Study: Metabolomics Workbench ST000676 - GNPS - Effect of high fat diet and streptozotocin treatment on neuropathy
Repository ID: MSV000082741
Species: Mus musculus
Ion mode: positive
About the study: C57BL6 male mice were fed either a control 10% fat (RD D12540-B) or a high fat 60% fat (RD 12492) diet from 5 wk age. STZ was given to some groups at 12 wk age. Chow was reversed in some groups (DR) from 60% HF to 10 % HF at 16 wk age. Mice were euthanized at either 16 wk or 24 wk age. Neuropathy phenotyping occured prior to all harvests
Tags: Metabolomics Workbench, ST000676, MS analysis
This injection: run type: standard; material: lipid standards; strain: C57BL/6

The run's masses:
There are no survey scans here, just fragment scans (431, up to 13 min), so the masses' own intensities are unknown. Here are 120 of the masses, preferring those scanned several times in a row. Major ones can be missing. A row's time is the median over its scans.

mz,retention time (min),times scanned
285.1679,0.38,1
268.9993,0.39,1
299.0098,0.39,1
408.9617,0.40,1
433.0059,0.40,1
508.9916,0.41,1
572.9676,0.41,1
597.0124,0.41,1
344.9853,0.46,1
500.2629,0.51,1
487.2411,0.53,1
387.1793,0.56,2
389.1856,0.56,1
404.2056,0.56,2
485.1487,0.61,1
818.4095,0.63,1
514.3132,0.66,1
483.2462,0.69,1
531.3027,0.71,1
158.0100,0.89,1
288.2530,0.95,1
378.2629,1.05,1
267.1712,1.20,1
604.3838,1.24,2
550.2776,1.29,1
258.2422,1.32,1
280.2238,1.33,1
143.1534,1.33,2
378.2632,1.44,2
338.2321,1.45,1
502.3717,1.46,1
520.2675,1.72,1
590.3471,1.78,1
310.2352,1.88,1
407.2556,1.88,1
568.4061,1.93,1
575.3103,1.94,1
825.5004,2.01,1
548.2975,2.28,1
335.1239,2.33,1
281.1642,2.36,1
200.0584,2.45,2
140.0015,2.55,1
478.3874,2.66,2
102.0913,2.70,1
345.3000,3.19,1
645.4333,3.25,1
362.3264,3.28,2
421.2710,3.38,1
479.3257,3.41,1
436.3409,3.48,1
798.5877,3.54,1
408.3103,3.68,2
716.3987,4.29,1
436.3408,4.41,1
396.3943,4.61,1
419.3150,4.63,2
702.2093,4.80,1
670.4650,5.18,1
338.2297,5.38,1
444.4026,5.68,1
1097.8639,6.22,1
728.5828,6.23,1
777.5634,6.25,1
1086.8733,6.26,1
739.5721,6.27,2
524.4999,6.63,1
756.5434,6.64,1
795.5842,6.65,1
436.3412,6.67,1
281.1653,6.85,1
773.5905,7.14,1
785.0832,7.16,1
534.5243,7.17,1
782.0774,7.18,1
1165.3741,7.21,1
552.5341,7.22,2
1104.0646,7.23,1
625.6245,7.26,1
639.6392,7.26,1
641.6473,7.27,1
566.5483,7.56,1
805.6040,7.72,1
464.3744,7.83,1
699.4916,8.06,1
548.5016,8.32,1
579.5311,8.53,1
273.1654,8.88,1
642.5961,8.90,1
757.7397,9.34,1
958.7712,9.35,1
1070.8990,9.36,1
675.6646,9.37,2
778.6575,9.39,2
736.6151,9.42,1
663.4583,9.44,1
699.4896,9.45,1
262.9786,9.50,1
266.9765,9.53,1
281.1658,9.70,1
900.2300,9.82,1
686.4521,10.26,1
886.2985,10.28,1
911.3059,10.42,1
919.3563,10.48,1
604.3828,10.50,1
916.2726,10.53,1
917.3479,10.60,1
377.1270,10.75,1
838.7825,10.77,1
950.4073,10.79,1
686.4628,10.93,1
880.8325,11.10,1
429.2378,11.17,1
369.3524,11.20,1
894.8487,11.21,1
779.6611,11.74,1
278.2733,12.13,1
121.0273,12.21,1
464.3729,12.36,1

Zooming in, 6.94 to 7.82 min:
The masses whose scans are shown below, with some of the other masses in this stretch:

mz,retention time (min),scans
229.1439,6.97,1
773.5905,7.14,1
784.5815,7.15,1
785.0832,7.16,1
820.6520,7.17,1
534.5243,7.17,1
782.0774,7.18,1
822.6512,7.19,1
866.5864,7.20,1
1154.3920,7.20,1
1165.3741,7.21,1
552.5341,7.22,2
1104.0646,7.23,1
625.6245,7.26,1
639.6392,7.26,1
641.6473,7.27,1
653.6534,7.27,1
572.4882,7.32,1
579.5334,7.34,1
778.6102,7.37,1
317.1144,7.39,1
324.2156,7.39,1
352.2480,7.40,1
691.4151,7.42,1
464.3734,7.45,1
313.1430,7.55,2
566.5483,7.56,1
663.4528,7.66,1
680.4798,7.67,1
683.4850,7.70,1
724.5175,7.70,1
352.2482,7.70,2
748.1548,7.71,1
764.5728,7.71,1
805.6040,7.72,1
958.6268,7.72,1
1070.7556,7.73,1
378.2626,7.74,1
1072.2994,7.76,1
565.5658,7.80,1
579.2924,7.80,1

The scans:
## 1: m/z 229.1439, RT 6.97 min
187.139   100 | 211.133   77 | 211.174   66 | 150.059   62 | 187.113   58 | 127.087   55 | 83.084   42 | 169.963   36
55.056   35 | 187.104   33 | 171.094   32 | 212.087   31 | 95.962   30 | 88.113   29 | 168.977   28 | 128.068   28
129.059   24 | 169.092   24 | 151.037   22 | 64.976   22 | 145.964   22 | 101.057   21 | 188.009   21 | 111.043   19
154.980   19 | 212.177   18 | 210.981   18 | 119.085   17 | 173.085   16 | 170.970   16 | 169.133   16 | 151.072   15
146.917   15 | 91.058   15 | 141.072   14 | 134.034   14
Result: Neutral losses: H2O to 211.133. Small ions: 88.113 C5H14N+.

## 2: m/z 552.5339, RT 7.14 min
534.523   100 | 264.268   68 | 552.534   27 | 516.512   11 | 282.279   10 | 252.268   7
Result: ceramide; Cer 18:1;O2/17:0; C35H69NO3; [M+H]+.
Assigned peaks:
  252.268 = C17H34N+
  264.268 = C18H34N+
  282.279 = C18H36NO+
  516.512 = C35H66NO+ loss of 2 H2O
  534.523 = C35H68NO2+ loss of H2O
  552.534 = C35H70NO3+ precursor

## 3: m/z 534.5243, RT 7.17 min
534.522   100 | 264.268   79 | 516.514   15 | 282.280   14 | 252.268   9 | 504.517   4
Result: Elutes with scan 2, and together they fit one molecule, C35H69NO3, as [M+H]+ there and [M+H-H2O]+ here. That would make the ion C35H68NO2+.
Assigned peaks:
  252.268 = C17H34N+
  264.268 = C18H34N+
  282.280 = C18H36NO+
  516.514 = C35H66NO+ loss of H2O
  534.522 = C35H68NO2+ precursor

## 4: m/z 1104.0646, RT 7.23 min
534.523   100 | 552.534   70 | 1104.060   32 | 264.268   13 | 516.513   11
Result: Appears at about the same time as scan 2, and together they fit one molecule, C35H69NO3, as [M+H]+ there and [2M+H]+ here. So this ion is probably C70H139N2O6+.

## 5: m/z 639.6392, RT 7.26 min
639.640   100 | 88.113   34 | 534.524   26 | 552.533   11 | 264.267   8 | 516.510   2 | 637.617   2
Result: Small ions: 88.113 C5H14N+. Formula candidates: C40H83N2O3+, score 0.25.

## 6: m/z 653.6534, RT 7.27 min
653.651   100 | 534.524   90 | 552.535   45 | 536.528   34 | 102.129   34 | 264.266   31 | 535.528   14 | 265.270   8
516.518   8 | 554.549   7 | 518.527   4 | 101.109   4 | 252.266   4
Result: Small ions: 102.129 C6H16N+. Formula candidates: C41H85N2O3+, score 0.22.

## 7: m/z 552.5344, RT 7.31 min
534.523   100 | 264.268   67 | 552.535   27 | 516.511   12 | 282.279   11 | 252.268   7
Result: The fragments point to ceramide: Cer 18:1;O2/17:0, C35H69NO3, [M+H]+.
Assigned peaks:
  252.268 = C17H34N+
  264.268 = C18H34N+
  282.279 = C18H36NO+
  516.511 = C35H66NO+ loss of 2 H2O
  534.523 = C35H68NO2+ loss of H2O
  552.535 = C35H70NO3+ precursor

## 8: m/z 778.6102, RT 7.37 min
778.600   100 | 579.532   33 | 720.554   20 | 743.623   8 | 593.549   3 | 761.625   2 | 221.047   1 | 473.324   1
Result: A weak lead: HexCer 38:1;O2, C44H85NO8, [M+Na]+. This ion alone may not settle the call. (p = 0.68)

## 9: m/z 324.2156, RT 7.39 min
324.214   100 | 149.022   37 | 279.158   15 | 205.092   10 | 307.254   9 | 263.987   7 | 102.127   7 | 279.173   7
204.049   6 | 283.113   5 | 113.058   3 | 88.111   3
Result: Ion formula C18H30NO4+; adduct and structure open. A better scan would help confirm this.

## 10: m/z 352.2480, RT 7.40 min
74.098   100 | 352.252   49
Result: Ion formula C20H34NO4+; adduct and structure open. A better scan would help confirm this.

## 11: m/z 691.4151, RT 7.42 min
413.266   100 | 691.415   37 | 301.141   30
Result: Best ion formula, uncertain: C40H60NaO8+. (p = 0.81).
Assigned peaks:
  301.141 = C16H22NaO4+
  413.266 = C24H38NaO4+
  691.415 = C40H60NaO8+ precursor

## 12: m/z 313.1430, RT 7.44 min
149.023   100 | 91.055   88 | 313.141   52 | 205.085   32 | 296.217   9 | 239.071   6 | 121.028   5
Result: [M+H]+ of C19H20O4; probably Benzyl butyl phthalate, CCCCOC(=O)c1ccccc1C(=O)OCc1ccccc1 or a near isomer. (p = 0.72). Likely class: Benzene and substituted derivatives.
Assigned peaks:
  91.055 = C7H7+
  121.028 = C7H5O2+
  149.023 = C8H5O3+
  205.085 = C12H13O3+
  239.071 = C15H11O3+ loss of C4H10O
  313.141 = C19H21O4+ precursor

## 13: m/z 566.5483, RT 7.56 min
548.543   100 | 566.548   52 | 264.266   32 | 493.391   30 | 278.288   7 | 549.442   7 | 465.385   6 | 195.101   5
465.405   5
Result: A weak lead: Cer 36:1;O2, C36H71NO3, [M+H]+. (p = 0.64).
Assigned peaks:
  548.543 = C36H70NO2+ loss of H2O
  566.548 = C36H72NO3+ precursor

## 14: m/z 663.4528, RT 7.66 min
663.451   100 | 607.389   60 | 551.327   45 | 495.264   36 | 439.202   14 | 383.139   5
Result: Putatively Tris(2,4-di-tert-butylphenyl)phosphate (C42H63O4P, [M+H]+): CC(C)(C)c1ccc(OP(=O)(Oc2ccc(C(C)(C)C)cc2C(C)(C)C)Oc2ccc(C(C)(C)C)cc2C(C)(C)C)c(C(C)(C)C)c1.
Assigned peaks:
  383.139 = C22H24O4P+
  439.202 = C26H32O4P+
  495.264 = C30H40O4P+
  551.327 = C34H48O4P+
  607.389 = C38H56O4P+ loss of C4H8
  663.451 = C42H64O4P+ precursor

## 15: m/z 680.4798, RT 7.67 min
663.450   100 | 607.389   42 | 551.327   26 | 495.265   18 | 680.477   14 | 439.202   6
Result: Appears at about the same time as scan 14, and the two masses fit one molecule, C42H63O4P, as [M+H]+ there and [M+NH4]+ here. Tentatively Tris(2,4-di-tert-butylphenyl)phosphate, CC(C)(C)c1ccc(OP(=O)(Oc2ccc(C(C)(C)C)cc2C(C)(C)C)Oc2ccc(C(C)(C)C)cc2C(C)(C)C)c(C(C)(C)C)c1 (C42H63O4P, [M+NH4]+). (p = 0.61). Likely class: Organic phosphoric acids and derivatives.
Assigned peaks:
  439.202 = C26H32O4P+
  495.265 = C30H40O4P+
  551.327 = C34H48O4P+
  607.389 = C38H56O4P+ loss of C4H11N
  663.450 = C42H64O4P+ loss of NH3
  680.477 = C42H67NO4P+ precursor
Ranked candidates for C42H63O4P [M+NH4]+:
  0.61 Tris(2,4-di-tert-butylphenyl)phosphate, CC(C)(C)c1ccc(OP(=O)(Oc2ccc(C(C)(C)C)cc2C(C)(C)C)Oc2ccc(C(C)(C)C)cc2C(C)(C)C)c(C(C)(C)C)c1
  0.04 tris(3,5-ditert-butylphenyl) phosphate, CC(C)(C)c1cc(OP(=O)(Oc2cc(C(C)(C)C)cc(C(C)(C)C)c2)Oc2cc(C(C)(C)C)cc(C(C)(C)C)c2)cc(C(C)(C)C)c1
  0.35 not listed

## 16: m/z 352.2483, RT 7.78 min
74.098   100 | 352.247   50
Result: Ion formula C20H34NO4+; adduct and structure open. A better scan would help confirm this.

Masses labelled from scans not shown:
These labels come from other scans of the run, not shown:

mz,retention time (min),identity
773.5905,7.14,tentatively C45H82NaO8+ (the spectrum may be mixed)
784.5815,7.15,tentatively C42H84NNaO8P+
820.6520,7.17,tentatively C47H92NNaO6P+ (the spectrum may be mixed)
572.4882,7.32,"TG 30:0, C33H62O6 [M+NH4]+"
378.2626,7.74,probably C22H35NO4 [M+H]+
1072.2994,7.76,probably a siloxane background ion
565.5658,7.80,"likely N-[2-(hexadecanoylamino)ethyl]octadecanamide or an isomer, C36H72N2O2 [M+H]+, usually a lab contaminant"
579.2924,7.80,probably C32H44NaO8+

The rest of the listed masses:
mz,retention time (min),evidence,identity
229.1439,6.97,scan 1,unknown
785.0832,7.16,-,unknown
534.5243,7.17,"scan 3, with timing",probably [M+H-H2O]+ of the molecule that gives 552.5341 (Cer 18:1;O2/17:0)
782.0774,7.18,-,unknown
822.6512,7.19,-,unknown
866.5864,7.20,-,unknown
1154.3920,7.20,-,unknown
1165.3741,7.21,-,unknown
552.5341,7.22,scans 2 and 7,"Cer 18:1;O2/17:0, C35H69NO3 [M+H]+"
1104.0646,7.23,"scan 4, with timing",probably [2M+H]+ of the molecule that gives 552.5341 (Cer 18:1;O2/17:0)
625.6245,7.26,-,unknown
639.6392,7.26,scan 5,unknown
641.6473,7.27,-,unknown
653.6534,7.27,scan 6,unknown
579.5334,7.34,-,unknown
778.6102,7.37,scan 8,"tentatively HexCer 38:1;O2, C44H85NO8 [M+Na]+"
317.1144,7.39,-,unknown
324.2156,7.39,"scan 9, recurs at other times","probably C18H30NO4+ (perhaps background, or a peak's tail)"
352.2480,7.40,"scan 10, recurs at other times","probably C20H34NO4+ (perhaps background, or a peak's tail)"
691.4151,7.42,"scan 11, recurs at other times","tentatively C40H60NaO8+ (perhaps background, or a peak's tail)"
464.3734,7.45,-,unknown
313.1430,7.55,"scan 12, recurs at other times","likely Benzyl butyl phthalate or an isomer, C19H20O4 [M+H]+, usually a lab contaminant (perhaps background, or a peak's tail)"
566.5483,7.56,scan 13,"tentatively Cer 36:1;O2, C36H71NO3 [M+H]+"
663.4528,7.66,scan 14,"putatively Tris(2,4-di-tert-butylphenyl)phosphate, C42H63O4P [M+H]+, usually a lab contaminant"
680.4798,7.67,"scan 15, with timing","probably [M+NH4]+ of the molecule that gives 663.4528 (putatively Tris(2,4-di-tert-butylphenyl)phosphate), usually a lab contaminant"
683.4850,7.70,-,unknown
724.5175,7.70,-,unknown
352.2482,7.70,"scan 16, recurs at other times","probably C20H34NO4+ (perhaps background, or a peak's tail)"
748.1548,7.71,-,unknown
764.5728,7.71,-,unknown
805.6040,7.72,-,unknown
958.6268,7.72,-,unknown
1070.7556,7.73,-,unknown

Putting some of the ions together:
- At 7.22 min, 3 masses probably come from one molecule, Cer 18:1;O2/17:0 (C35H69NO3): 552.5341 [M+H]+, 534.5243 [M+H-H2O]+ and 1104.0646 [2M+H]+.
- At 7.66 min, 2 masses probably come from one molecule, putatively Tris(2,4-di-tert-butylphenyl)phosphate (C42H63O4P), usually a lab contaminant: 663.4528 [M+H]+ and 680.4798 [M+NH4]+.